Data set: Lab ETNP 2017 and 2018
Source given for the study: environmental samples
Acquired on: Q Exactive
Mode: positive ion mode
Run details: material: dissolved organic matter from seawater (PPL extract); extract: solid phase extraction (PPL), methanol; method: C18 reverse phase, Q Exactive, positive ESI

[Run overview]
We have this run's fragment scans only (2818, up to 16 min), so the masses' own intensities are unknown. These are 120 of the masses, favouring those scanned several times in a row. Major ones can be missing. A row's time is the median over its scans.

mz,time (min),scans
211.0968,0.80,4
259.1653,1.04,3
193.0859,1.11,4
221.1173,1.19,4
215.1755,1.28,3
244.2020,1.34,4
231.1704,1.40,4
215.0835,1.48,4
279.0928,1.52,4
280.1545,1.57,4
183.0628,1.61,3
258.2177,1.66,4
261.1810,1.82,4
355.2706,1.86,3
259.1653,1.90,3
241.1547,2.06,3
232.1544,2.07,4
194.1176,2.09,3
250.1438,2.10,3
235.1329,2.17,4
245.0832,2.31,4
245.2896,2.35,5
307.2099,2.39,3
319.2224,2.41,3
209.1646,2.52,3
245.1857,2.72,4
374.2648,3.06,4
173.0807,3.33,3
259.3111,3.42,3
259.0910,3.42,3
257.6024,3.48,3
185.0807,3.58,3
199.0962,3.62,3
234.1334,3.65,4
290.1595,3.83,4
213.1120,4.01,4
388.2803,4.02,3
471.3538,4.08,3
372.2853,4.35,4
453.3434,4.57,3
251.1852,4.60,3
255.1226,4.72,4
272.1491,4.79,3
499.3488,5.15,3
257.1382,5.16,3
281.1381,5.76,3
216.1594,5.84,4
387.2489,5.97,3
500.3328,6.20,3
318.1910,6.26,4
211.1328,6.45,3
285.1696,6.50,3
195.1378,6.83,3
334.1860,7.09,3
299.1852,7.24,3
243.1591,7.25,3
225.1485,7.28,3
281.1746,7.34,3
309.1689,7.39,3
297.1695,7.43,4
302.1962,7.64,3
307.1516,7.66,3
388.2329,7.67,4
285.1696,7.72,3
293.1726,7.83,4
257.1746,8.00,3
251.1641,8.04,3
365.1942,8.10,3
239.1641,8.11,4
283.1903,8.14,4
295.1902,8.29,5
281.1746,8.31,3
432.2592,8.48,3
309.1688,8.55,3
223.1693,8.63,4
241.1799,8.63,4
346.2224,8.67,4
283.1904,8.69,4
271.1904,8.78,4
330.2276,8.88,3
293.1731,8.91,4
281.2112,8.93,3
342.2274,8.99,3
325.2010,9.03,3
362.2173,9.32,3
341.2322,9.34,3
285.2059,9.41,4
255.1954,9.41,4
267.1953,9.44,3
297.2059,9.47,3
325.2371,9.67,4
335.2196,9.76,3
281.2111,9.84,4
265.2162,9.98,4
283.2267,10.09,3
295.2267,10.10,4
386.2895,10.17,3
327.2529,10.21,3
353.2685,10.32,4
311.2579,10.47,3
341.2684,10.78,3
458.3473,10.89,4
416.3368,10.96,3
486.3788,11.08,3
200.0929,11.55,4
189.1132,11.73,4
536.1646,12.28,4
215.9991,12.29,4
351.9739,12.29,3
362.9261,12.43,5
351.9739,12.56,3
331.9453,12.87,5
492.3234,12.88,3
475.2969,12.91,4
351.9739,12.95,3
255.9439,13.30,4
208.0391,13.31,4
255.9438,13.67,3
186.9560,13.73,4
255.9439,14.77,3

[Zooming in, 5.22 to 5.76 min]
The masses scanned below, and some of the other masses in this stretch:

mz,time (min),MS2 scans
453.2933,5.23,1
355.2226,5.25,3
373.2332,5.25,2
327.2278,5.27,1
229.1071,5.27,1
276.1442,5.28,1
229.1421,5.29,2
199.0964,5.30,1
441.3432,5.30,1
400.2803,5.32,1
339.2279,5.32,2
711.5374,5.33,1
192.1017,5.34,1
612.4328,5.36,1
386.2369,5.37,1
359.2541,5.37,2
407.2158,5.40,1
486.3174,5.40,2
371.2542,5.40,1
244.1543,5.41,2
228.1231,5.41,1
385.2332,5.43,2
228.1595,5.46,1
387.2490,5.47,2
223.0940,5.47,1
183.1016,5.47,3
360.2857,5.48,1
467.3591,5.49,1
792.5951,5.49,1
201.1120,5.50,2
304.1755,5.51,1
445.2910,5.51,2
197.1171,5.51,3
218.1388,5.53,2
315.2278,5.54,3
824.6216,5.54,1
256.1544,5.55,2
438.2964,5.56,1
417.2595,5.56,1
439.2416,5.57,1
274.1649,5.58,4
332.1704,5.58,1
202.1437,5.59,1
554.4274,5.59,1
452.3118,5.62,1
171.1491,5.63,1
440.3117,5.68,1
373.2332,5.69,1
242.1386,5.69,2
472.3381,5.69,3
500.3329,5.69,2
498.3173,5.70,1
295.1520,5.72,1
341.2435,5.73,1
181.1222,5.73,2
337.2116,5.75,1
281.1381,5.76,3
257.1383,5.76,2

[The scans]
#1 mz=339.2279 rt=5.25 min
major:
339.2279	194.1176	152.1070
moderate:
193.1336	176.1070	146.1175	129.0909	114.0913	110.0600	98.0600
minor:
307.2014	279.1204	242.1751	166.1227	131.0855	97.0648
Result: Ion formula C18H31N2O4+; adduct and structure open. Confidence 0.99.
Assigned peaks: 339.2279 C18H31N2O4+ (precursor); 194.1176 C11H16NO2+; 193.1336 C11H17N2O+; 176.1070 C11H14NO+; 166.1227 C10H16NO+; 152.1070 C9H14NO+; 146.1175 C7H16NO2+; 129.0909 C7H13O2+; 114.0913 C6H12NO+; 110.0600 C6H8NO+; 98.0600 C5H8NO+

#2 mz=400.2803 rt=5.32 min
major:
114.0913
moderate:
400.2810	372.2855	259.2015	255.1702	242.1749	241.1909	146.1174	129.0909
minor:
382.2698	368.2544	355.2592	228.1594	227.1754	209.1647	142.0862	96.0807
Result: Ion C20H38N3O5+, likely [M+H]+ of C20H37N3O5; structure open. Confidence 0.98.
Assigned peaks: 400.2810 C20H38N3O5+ (precursor); 372.2855 C19H38N3O4+ loss of CO; 259.2015 C13H27N2O3+; 255.1702 C13H23N2O3+; 242.1749 C13H24NO3+; 241.1909 C13H25N2O2+; 146.1174 C7H16NO2+; 129.0909 C7H13O2+; 114.0913 C6H12NO+; 96.0807 C6H10N+
Chance of each structure for C20H37N3O5 [M+H]+: COC(=O)CCCCCNC(=O)CCCCCNC(=O)CCCCCNC=O (in silico) (17%); not listed (83%)

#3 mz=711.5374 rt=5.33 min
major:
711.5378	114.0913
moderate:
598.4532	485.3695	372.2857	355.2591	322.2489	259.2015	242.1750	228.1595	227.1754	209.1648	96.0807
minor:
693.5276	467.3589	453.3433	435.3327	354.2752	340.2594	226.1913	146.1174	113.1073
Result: Ion C37H71N6O7+, likely [M+H]+ of C37H70N6O7; structure open. Confidence 0.77.
Assigned peaks: 711.5378 C37H71N6O7+ (precursor); 693.5276 C37H69N6O6+ loss of H2O; 598.4532 C31H60N5O6+; 485.3695 C25H49N4O5+; 467.3589 C25H47N4O4+; 453.3433 C24H45N4O4+; 372.2857 C19H38N3O4+; 355.2591 C19H35N2O4+; 354.2752 C19H36N3O3+; 340.2594 C18H34N3O3+; 322.2489 C18H32N3O2+; 259.2015 C13H27N2O3+; 242.1750 C13H24NO3+; 228.1595 C12H22NO3+; 227.1754 C12H23N2O2+; 226.1913 C12H24N3O+; 209.1648 C12H21N2O+; 146.1174 C7H16NO2+; 114.0913 C6H12NO+; 113.1073 C6H13N2+; 96.0807 C6H10N+
Chance of each structure for C37H70N6O7 [M+H]+: COC(=O)CCCCCNC(=O)CCCCCNC(=O)CCCCCNC(=O)CCCCCNC(=O)CCCCCNC(=O)CCCCCN (in silico) (17%); not listed (83%)

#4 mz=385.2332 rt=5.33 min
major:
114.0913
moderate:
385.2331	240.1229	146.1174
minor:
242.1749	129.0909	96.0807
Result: Ion C19H33N2O6+, likely [M+H]+ of C19H32N2O6; structure open. Confidence 0.91.
Assigned peaks: 385.2331 C19H33N2O6+ (precursor); 240.1229 C12H18NO4+; 146.1174 C7H16NO2+; 129.0909 C7H13O2+; 114.0913 C6H12NO+

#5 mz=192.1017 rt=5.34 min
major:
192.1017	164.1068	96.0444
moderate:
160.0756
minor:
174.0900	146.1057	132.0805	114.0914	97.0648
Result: Ion formula C11H14NO2+; adduct and structure open. Confidence 0.99.
Assigned peaks: 192.1017 C11H14NO2+ (precursor); 164.1068 C10H14NO+ loss of CO; 160.0756 C10H10NO+ loss of CH4O; 97.0648 C6H9O+ loss of C5H5NO; 96.0444 C5H6NO+ loss of C6H8O

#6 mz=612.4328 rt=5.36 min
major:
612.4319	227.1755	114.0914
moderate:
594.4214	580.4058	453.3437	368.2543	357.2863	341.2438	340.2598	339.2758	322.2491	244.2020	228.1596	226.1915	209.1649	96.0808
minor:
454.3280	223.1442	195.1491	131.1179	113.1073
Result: Ion C31H58N5O7+, likely [M+H]+ of C31H57N5O7; structure open. Confidence 0.97.
Assigned peaks: 612.4319 C31H58N5O7+ (precursor); 594.4214 C31H56N5O6+ loss of H2O; 580.4058 C30H54N5O6+ loss of CH4O; 453.3437 C24H45N4O4+; 368.2543 C19H34N3O4+; 357.2863 C18H37N4O3+; 341.2438 C18H33N2O4+; 340.2598 C18H34N3O3+; 339.2758 C18H35N4O2+; 322.2491 C18H32N3O2+; 244.2020 C12H26N3O2+; 228.1596 C12H22NO3+; 227.1755 C12H23N2O2+; 226.1915 C12H24N3O+; 209.1649 C12H21N2O+; 195.1491 C11H19N2O+; 131.1179 C6H15N2O+; 114.0914 C6H12NO+; 113.1073 C6H13N2+; 96.0808 C6H10N+
Chance of each structure for C31H57N5O7 [M+H]+: COC(=O)CCCCC(=O)NCCCCCC(=O)NCCCCCC(=O)NCCCCCC(=O)NCCCCCC(N)=O (in silico) (10%); not listed (90%)

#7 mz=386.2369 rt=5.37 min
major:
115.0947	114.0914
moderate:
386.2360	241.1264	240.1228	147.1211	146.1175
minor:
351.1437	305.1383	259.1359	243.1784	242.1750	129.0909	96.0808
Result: Low-mass fragments fit 146.1175 C7H16NO2+, 114.0914 C6H12NO+. Formula: undetermined. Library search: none.

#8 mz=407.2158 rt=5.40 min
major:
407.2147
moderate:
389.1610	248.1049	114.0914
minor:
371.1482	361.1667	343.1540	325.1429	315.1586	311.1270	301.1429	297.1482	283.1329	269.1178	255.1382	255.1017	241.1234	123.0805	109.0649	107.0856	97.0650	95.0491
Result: Comes out with scan 4, and together they fit one molecule, C19H32N2O6, as [M+H]+ there and [M+Na]+ here. So this ion is probably C19H32N2NaO6+.
Assigned peaks: 407.2147 C19H32N2NaO6+ (precursor); 315.1586 C19H23O4+; 301.1429 C18H21O4+; 283.1329 C18H19O3+; 269.1178 C17H17O3+; 255.1382 C17H19O2+; 255.1017 C16H15O3+; 114.0914 C6H12NO+; 109.0649 C7H9O+; 107.0856 C8H11+; 97.0650 C6H9O+; 95.0491 C6H7O+

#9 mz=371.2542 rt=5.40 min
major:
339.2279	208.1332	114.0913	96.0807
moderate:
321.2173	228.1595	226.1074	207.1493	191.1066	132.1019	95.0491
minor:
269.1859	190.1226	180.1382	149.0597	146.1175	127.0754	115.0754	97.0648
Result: Ion C19H35N2O5+, likely [M+H]+ of C19H34N2O5; structure open. Confidence 0.93. Likely class: Fatty Acyls.
Assigned peaks: 339.2279 C18H31N2O4+ loss of CH4O; 321.2173 C18H29N2O3+; 228.1595 C12H22NO3+; 226.1074 C11H16NO4+; 208.1332 C12H18NO2+; 207.1493 C12H19N2O+; 191.1066 C12H15O2+; 149.0597 C9H9O2+; 146.1175 C7H16NO2+; 132.1019 C6H14NO2+; 114.0913 C6H12NO+; 96.0807 C6H10N+; 95.0491 C6H7O+

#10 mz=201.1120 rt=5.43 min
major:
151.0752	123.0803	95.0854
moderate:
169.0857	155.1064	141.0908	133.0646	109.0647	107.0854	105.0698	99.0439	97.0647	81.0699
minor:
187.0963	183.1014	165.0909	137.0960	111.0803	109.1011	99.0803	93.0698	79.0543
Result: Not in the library, but it fragments like Cantharidin (CC12C(=O)OC(=O)C1(C)C1CCC2O1) offset by +4.0313 = +H4. So [M+H]+ of C10H16O4. The scaffold is a hypothesis.
Assigned peaks: 183.1014 C10H15O3+ loss of H2O; 169.0857 C9H13O3+ loss of CH4O; 155.1064 C9H15O2+ loss of CH2O2; 151.0752 C9H11O2+; 141.0908 C8H13O2+ loss of C2H4O2; 133.0646 C9H9O+; 109.1011 C8H13+ loss of C2H4O4; 109.0647 C7H9O+ loss of C3H8O3; 107.0854 C8H11+ loss of C2H6O4; 105.0698 C8H9+; 99.0803 C6H11O+; 95.0854 C7H11+; 93.0698 C7H9+; 81.0699 C6H9+; 79.0543 C6H7+

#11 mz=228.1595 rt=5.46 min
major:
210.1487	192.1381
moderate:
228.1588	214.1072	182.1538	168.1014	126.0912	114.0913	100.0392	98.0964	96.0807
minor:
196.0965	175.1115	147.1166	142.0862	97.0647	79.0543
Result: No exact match. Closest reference: swainsonine, OC1CN2CCCC(O)C2C1O ([M+H]+ 174.1125), shifted by +54.0470 (+C4H6). That gives C12H21NO3 ([M+H]+). The formula is firmer than the structure.
Assigned peaks: 228.1588 C12H22NO3+ (precursor); 210.1487 C12H20NO2+ loss of H2O; 192.1381 C12H18NO+ loss of 2 H2O; 182.1538 C11H20NO+ loss of CH2O2; 147.1166 C11H15+; 114.0913 C6H12NO+; 97.0647 C6H9O+; 96.0807 C6H10N+; 79.0543 C6H7+

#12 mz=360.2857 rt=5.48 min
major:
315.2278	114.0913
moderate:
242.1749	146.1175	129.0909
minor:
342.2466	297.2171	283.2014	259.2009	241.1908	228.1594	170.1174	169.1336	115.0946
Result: Ion formula C18H38N3O4+; adduct and structure open. Confidence 0.92.
Assigned peaks: 315.2278 C16H31N2O4+ loss of C2H7N; 283.2014 C15H27N2O3+; 259.2009 C13H27N2O3+; 242.1749 C13H24NO3+; 241.1908 C13H25N2O2+; 146.1175 C7H16NO2+; 129.0909 C7H13O2+; 114.0913 C6H12NO+

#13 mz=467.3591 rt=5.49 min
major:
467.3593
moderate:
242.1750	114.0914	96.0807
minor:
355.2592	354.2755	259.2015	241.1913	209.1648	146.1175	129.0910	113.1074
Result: Candidate ion formulas, none certain: C25H47N4O4+, score 0.82. The first would be C25H46N4O4 as [M+H]+. Assuming C25H47N4O4+: peaks explained: 355.2592 C19H35N2O4+, 354.2755 C19H36N3O3+, 259.2015 C13H27N2O3+, 242.1750 C13H24NO3+, 209.1648 C12H21N2O+, 146.1175 C7H16NO2+, 129.0910 C7H13O2+, 114.0914 C6H12NO+, 96.0807 C6H10N+. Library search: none.

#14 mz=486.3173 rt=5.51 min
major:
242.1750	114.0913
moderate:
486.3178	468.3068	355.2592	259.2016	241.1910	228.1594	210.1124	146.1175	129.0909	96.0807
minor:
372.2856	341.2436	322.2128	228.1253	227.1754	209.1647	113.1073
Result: Ion C24H44N3O7+, likely [M+H]+ of C24H43N3O7; structure open. Confidence 0.98.
Assigned peaks: 486.3178 C24H44N3O7+ (precursor); 468.3068 C24H42N3O6+ loss of H2O; 372.2856 C19H38N3O4+; 355.2592 C19H35N2O4+; 259.2016 C13H27N2O3+; 242.1750 C13H24NO3+; 241.1910 C13H25N2O2+; 228.1594 C12H22NO3+; 210.1124 C11H16NO3+; 146.1175 C7H16NO2+; 129.0909 C7H13O2+; 114.0913 C6H12NO+; 96.0807 C6H10N+
Chance of each structure for C24H43N3O7 [M+H]+: COC(=O)CCCCCNC(=O)CCCCCNC(=O)CCCCCNC(=O)CCCC(=O)O (in silico) (16%); O=C(O)CCCCCNC(=O)CCCCCNC(=O)CCCCCNC(=O)CCCCC(=O)O (5%); not listed (79%)

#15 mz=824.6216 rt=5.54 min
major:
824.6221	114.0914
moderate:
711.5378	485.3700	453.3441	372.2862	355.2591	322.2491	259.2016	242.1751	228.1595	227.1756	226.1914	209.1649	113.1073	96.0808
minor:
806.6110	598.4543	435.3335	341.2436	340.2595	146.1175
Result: Tentative composition C43H82N7O8+. Confidence 0.55.
Assigned peaks: 824.6221 C43H82N7O8+ (precursor); 806.6110 C43H80N7O7+ loss of H2O; 711.5378 C37H71N6O7+; 598.4543 C31H60N5O6+; 485.3700 C25H49N4O5+; 453.3441 C24H45N4O4+; 435.3335 C24H43N4O3+; 355.2591 C19H35N2O4+; 341.2436 C18H33N2O4+; 340.2595 C18H34N3O3+; 322.2491 C18H32N3O2+; 259.2016 C13H27N2O3+; 242.1751 C13H24NO3+; 228.1595 C12H22NO3+; 227.1756 C12H23N2O2+; 226.1914 C12H24N3O+; 209.1649 C12H21N2O+; 146.1175 C7H16NO2+; 114.0914 C6H12NO+; 113.1073 C6H13N2+; 96.0808 C6H10N+
Chance of each structure for C43H81N7O8 [M+H]+: COC(=O)CCCCCNC(=O)CCCCCNC(=O)CCCCCNC(=O)CCCCCNC(=O)CCCCCNC(=O)CCCCCNC(=O)CCCCCN (in silico) (10%); not listed (90%)

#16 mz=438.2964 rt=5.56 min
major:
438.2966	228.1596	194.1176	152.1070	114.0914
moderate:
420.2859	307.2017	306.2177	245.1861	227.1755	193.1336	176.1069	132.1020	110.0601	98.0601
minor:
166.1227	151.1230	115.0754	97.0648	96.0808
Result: Ion C23H40N3O5+, likely [M+H]+ of C23H39N3O5; structure open. Confidence 0.86.
Assigned peaks: 438.2966 C23H40N3O5+ (precursor); 420.2859 C23H38N3O4+ loss of H2O; 307.2017 C17H27N2O3+; 306.2177 C17H28N3O2+; 245.1861 C12H25N2O3+; 228.1596 C12H22NO3+; 227.1755 C12H23N2O2+; 194.1176 C11H16NO2+; 193.1336 C11H17N2O+; 176.1069 C11H14NO+; 152.1070 C9H14NO+; 132.1020 C6H14NO2+; 114.0914 C6H12NO+; 110.0601 C6H8NO+; 98.0601 C5H8NO+; 96.0808 C6H10N+

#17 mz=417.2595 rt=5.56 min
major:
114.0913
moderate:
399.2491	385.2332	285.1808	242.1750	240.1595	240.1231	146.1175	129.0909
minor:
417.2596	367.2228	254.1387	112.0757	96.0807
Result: Ion C20H37N2O7+, likely [M+H]+ of C20H36N2O7; structure open. Confidence 0.96. Likely class: Fatty Acyls.
Assigned peaks: 417.2596 C20H37N2O7+ (precursor); 399.2491 C20H35N2O6+ loss of H2O; 385.2332 C19H33N2O6+ loss of CH4O; 367.2228 C19H31N2O5+; 285.1808 C14H25N2O4+; 242.1750 C13H24NO3+; 240.1595 C13H22NO3+; 240.1231 C12H18NO4+; 146.1175 C7H16NO2+; 129.0909 C7H13O2+; 114.0913 C6H12NO+; 112.0757 C6H10NO+; 96.0807 C6H10N+

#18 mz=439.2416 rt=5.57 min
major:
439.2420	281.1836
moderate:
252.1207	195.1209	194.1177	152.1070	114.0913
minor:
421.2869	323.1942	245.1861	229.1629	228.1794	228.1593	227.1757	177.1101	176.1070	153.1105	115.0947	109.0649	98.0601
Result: Appears at about the same time as scan 17, and the two masses fit one molecule, C20H36N2O7, as [M+H]+ there and [M+Na]+ here. So this ion is probably C20H36N2NaO7+.
Assigned peaks: 439.2420 C20H36N2NaO7+ (precursor); 323.1942 C15H28N2NaO4+; 281.1836 C13H26N2NaO3+; 252.1207 C11H19NNaO4+; 228.1593 C12H22NO3+; 194.1177 C11H16NO2+; 176.1070 C11H14NO+; 152.1070 C9H14NO+; 114.0913 C6H12NO+

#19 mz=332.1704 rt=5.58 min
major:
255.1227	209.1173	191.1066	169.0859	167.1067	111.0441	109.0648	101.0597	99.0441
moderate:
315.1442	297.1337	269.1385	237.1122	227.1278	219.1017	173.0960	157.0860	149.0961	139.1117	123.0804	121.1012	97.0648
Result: Ion formula C15H26NO7+; adduct and structure open. Confidence 0.98.
Assigned peaks: 315.1442 C15H23O7+ loss of NH3; 297.1337 C15H21O6+ loss of H2O + NH3; 269.1385 C14H21O5+ loss of CH5NO2; 255.1227 C13H19O5+ loss of C2H7NO2; 237.1122 C13H17O4+; 227.1278 C12H19O4+; 219.1017 C13H15O3+; 209.1173 C12H17O3+; 191.1066 C12H15O2+; 173.0960 C12H13O+; 169.0859 C9H13O3+; 167.1067 C10H15O2+; 157.0860 C8H13O3+; 149.0961 C10H13O+; 139.1117 C9H15O+; 111.0441 C6H7O2+; 109.0648 C7H9O+; 101.0597 C5H9O2+; 99.0441 C5H7O2+; 97.0648 C6H9O+

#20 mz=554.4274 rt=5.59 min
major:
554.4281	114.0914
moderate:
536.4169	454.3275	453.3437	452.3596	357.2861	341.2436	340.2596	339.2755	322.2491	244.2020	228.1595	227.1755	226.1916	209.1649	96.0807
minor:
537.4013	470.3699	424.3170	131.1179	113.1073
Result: Ion C29H56N5O5+, likely [M+H]+ of C29H55N5O5; structure open. Confidence 0.98.
Assigned peaks: 554.4281 C29H56N5O5+ (precursor); 536.4169 C29H54N5O4+ loss of H2O; 454.3275 C24H44N3O5+; 453.3437 C24H45N4O4+; 452.3596 C24H46N5O3+; 357.2861 C18H37N4O3+; 341.2436 C18H33N2O4+; 340.2596 C18H34N3O3+; 339.2755 C18H35N4O2+; 322.2491 C18H32N3O2+; 244.2020 C12H26N3O2+; 228.1595 C12H22NO3+; 227.1755 C12H23N2O2+; 226.1916 C12H24N3O+; 209.1649 C12H21N2O+; 131.1179 C6H15N2O+; 114.0914 C6H12NO+; 113.1073 C6H13N2+; 96.0807 C6H10N+

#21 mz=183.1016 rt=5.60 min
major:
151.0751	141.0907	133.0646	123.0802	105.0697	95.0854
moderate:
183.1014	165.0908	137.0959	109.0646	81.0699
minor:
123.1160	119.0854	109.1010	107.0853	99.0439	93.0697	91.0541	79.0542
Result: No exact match. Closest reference: Cantharidin, CC12C(=O)OC(=O)C1(C)C1CCC2O1 ([M+H]+ 197.0808), shifted by -13.9793 (+H2 -O). Likely C10H14O3, observed as [M+H]+. The scaffold is a hypothesis.
Assigned peaks: 183.1014 C10H15O3+ (precursor); 165.0908 C10H13O2+ loss of H2O; 151.0751 C9H11O2+ loss of CH4O; 141.0907 C8H13O2+ loss of C2H2O; 133.0646 C9H9O+; 119.0854 C9H11+ loss of CH2O2 + H2O; 109.1010 C8H13+ loss of C2H2O3; 109.0646 C7H9O+ loss of C3H6O2; 107.0853 C8H11+ loss of C2H4O3; 105.0697 C8H9+ loss of C2H6O3; 95.0854 C7H11+ loss of C3H4O3; 93.0697 C7H9+ loss of C3H6O3; 91.0541 C7H7+ loss of C3H8O3; 81.0699 C6H9+; 79.0542 C6H7+

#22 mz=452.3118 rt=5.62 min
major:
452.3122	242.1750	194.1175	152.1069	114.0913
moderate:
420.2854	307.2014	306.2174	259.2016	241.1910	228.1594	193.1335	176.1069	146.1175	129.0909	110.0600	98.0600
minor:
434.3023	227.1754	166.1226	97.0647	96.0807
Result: Ion C24H42N3O5+, likely [M+H]+ of C24H41N3O5; structure open. Confidence 0.93.
Assigned peaks: 452.3122 C24H42N3O5+ (precursor); 434.3023 C24H40N3O4+ loss of H2O; 420.2854 C23H38N3O4+ loss of CH4O; 307.2014 C17H27N2O3+; 306.2174 C17H28N3O2+; 259.2016 C13H27N2O3+; 242.1750 C13H24NO3+; 241.1910 C13H25N2O2+; 228.1594 C12H22NO3+; 194.1175 C11H16NO2+; 193.1335 C11H17N2O+; 176.1069 C11H14NO+; 166.1226 C10H16NO+; 152.1069 C9H14NO+; 146.1175 C7H16NO2+; 129.0909 C7H13O2+; 114.0913 C6H12NO+; 110.0600 C6H8NO+; 98.0600 C5H8NO+; 96.0807 C6H10N+

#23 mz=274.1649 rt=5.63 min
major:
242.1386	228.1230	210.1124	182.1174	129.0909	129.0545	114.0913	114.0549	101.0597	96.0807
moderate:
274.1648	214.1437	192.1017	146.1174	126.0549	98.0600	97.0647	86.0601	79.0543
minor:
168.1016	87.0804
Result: Ion formula C13H24NO5+; adduct and structure open. Confidence 1.00. Likely class: Fatty Acyls.
Assigned peaks: 274.1648 C13H24NO5+ (precursor); 242.1386 C12H20NO4+ loss of CH4O; 228.1230 C11H18NO4+ loss of C2H6O; 214.1437 C11H20NO3+ loss of C2H4O2; 210.1124 C11H16NO3+; 192.1017 C11H14NO2+; 182.1174 C10H16NO2+ loss of C3H8O3; 146.1174 C7H16NO2+; 129.0909 C7H13O2+; 129.0545 C6H9O3+; 126.0549 C6H8NO2+; 114.0913 C6H12NO+; 114.0549 C5H8NO2+; 101.0597 C5H9O2+; 98.0600 C5H8NO+; 97.0647 C6H9O+; 96.0807 C6H10N+; 86.0601 C4H8NO+; 79.0543 C6H7+

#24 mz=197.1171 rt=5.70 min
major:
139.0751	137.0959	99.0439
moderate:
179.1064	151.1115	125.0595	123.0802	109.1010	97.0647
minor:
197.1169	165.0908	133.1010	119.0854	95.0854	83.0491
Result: Ion formula C11H17O3+; adduct and structure open. Confidence 1.00.
Assigned peaks: 197.1169 C11H17O3+ (precursor); 179.1064 C11H15O2+ loss of H2O; 151.1115 C10H15O+ loss of CH2O2; 139.0751 C8H11O2+ loss of C3H6O; 125.0595 C7H9O2+ loss of C4H8O; 109.1010 C8H13+ loss of C3H4O3; 99.0439 C5H7O2+ loss of C6H10O; 97.0647 C6H9O+; 95.0854 C7H11+

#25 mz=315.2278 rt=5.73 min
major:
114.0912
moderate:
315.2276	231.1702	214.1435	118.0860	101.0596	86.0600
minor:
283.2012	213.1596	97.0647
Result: Ion C16H31N2O4+, likely [M+H]+ of C16H30N2O4; structure open. Confidence 0.97.
Assigned peaks: 315.2276 C16H31N2O4+ (precursor); 231.1702 C11H23N2O3+ loss of C5H8O; 214.1435 C11H20NO3+; 118.0860 C5H12NO2+; 114.0912 C6H12NO+; 101.0596 C5H9O2+; 86.0600 C4H8NO+

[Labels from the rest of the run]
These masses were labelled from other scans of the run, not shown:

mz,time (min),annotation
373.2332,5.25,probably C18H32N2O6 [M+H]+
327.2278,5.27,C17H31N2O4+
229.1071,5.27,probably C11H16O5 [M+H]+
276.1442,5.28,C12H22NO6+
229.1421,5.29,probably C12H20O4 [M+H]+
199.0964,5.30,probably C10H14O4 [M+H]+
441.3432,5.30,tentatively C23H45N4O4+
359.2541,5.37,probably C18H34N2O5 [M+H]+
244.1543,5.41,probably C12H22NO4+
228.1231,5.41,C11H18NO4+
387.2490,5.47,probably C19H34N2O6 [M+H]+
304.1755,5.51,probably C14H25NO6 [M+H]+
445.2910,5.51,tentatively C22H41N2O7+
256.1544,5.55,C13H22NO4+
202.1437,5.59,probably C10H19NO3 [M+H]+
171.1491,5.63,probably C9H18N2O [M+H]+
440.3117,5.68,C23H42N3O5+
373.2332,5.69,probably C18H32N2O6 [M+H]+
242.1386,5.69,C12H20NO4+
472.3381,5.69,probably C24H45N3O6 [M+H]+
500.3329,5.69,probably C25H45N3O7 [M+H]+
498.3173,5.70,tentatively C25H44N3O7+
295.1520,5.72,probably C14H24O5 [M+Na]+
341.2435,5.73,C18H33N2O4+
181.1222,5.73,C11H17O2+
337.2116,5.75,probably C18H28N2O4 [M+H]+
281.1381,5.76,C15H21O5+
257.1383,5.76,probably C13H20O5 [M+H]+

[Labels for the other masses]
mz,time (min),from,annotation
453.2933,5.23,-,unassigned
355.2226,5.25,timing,probably [M+H-H2O]+ of the molecule that gives 373.2332 (C18H32N2O6)
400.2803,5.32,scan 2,probably C20H37N3O5 [M+H]+
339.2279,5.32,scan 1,C18H31N2O4+
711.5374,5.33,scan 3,probably C37H70N6O7 [M+H]+
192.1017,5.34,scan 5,C11H14NO2+
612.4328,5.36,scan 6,probably C31H57N5O7 [M+H]+
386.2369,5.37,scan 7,unassigned
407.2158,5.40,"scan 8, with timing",probably [M+Na]+ of the molecule that gives 385.2332 (C19H32N2O6)
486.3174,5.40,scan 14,probably C24H43N3O7 [M+H]+
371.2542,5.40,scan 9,probably C19H34N2O5 [M+H]+
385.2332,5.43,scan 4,probably C19H32N2O6 [M+H]+
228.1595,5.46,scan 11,probably C12H21NO3 [M+H]+
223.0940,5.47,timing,probably [M+Na]+ of the molecule that gives 201.1120 (C10H16O4)
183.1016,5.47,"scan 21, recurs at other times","probably C10H14O3 [M+H]+ (perhaps background, or a peak's tail)"
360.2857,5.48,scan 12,C18H38N3O4+
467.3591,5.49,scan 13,unassigned
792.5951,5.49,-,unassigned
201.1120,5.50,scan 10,probably C10H16O4 [M+H]+
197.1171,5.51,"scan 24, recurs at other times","C11H17O3+ (perhaps background, or a peak's tail)"
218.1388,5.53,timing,probably [M+NH4]+ of the molecule that gives 201.1120 (C10H16O4)
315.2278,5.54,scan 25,probably C16H30N2O4 [M+H]+
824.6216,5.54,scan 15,tentatively C43H82N7O8+
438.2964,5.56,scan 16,probably C23H39N3O5 [M+H]+
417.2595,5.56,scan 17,probably C20H36N2O7 [M+H]+
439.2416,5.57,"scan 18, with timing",probably [M+Na]+ of the molecule that gives 417.2595 (C20H36N2O7)
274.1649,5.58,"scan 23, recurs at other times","C13H24NO5+ (perhaps background, or a peak's tail)"
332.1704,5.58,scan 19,C15H26NO7+
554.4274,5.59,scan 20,probably C29H55N5O5 [M+H]+
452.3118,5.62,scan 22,probably C24H41N3O5 [M+H]+

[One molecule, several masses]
- At 5.25 min, 2 masses probably come from one molecule, C18H32N2O6: 373.2332 [M+H]+ and 355.2226 [M+H-H2O]+.
- At 5.43 min, 2 masses probably come from one molecule, C19H32N2O6: 385.2332 [M+H]+ and 407.2158 [M+Na]+.
- At 5.50 min, 3 masses probably come from one molecule, C10H16O4: 201.1120 [M+H]+, 223.0940 [M+Na]+ and 218.1388 [M+NH4]+.
- At 5.56 min, 2 masses probably come from one molecule, C20H36N2O7: 417.2595 [M+H]+ and 439.2416 [M+Na]+.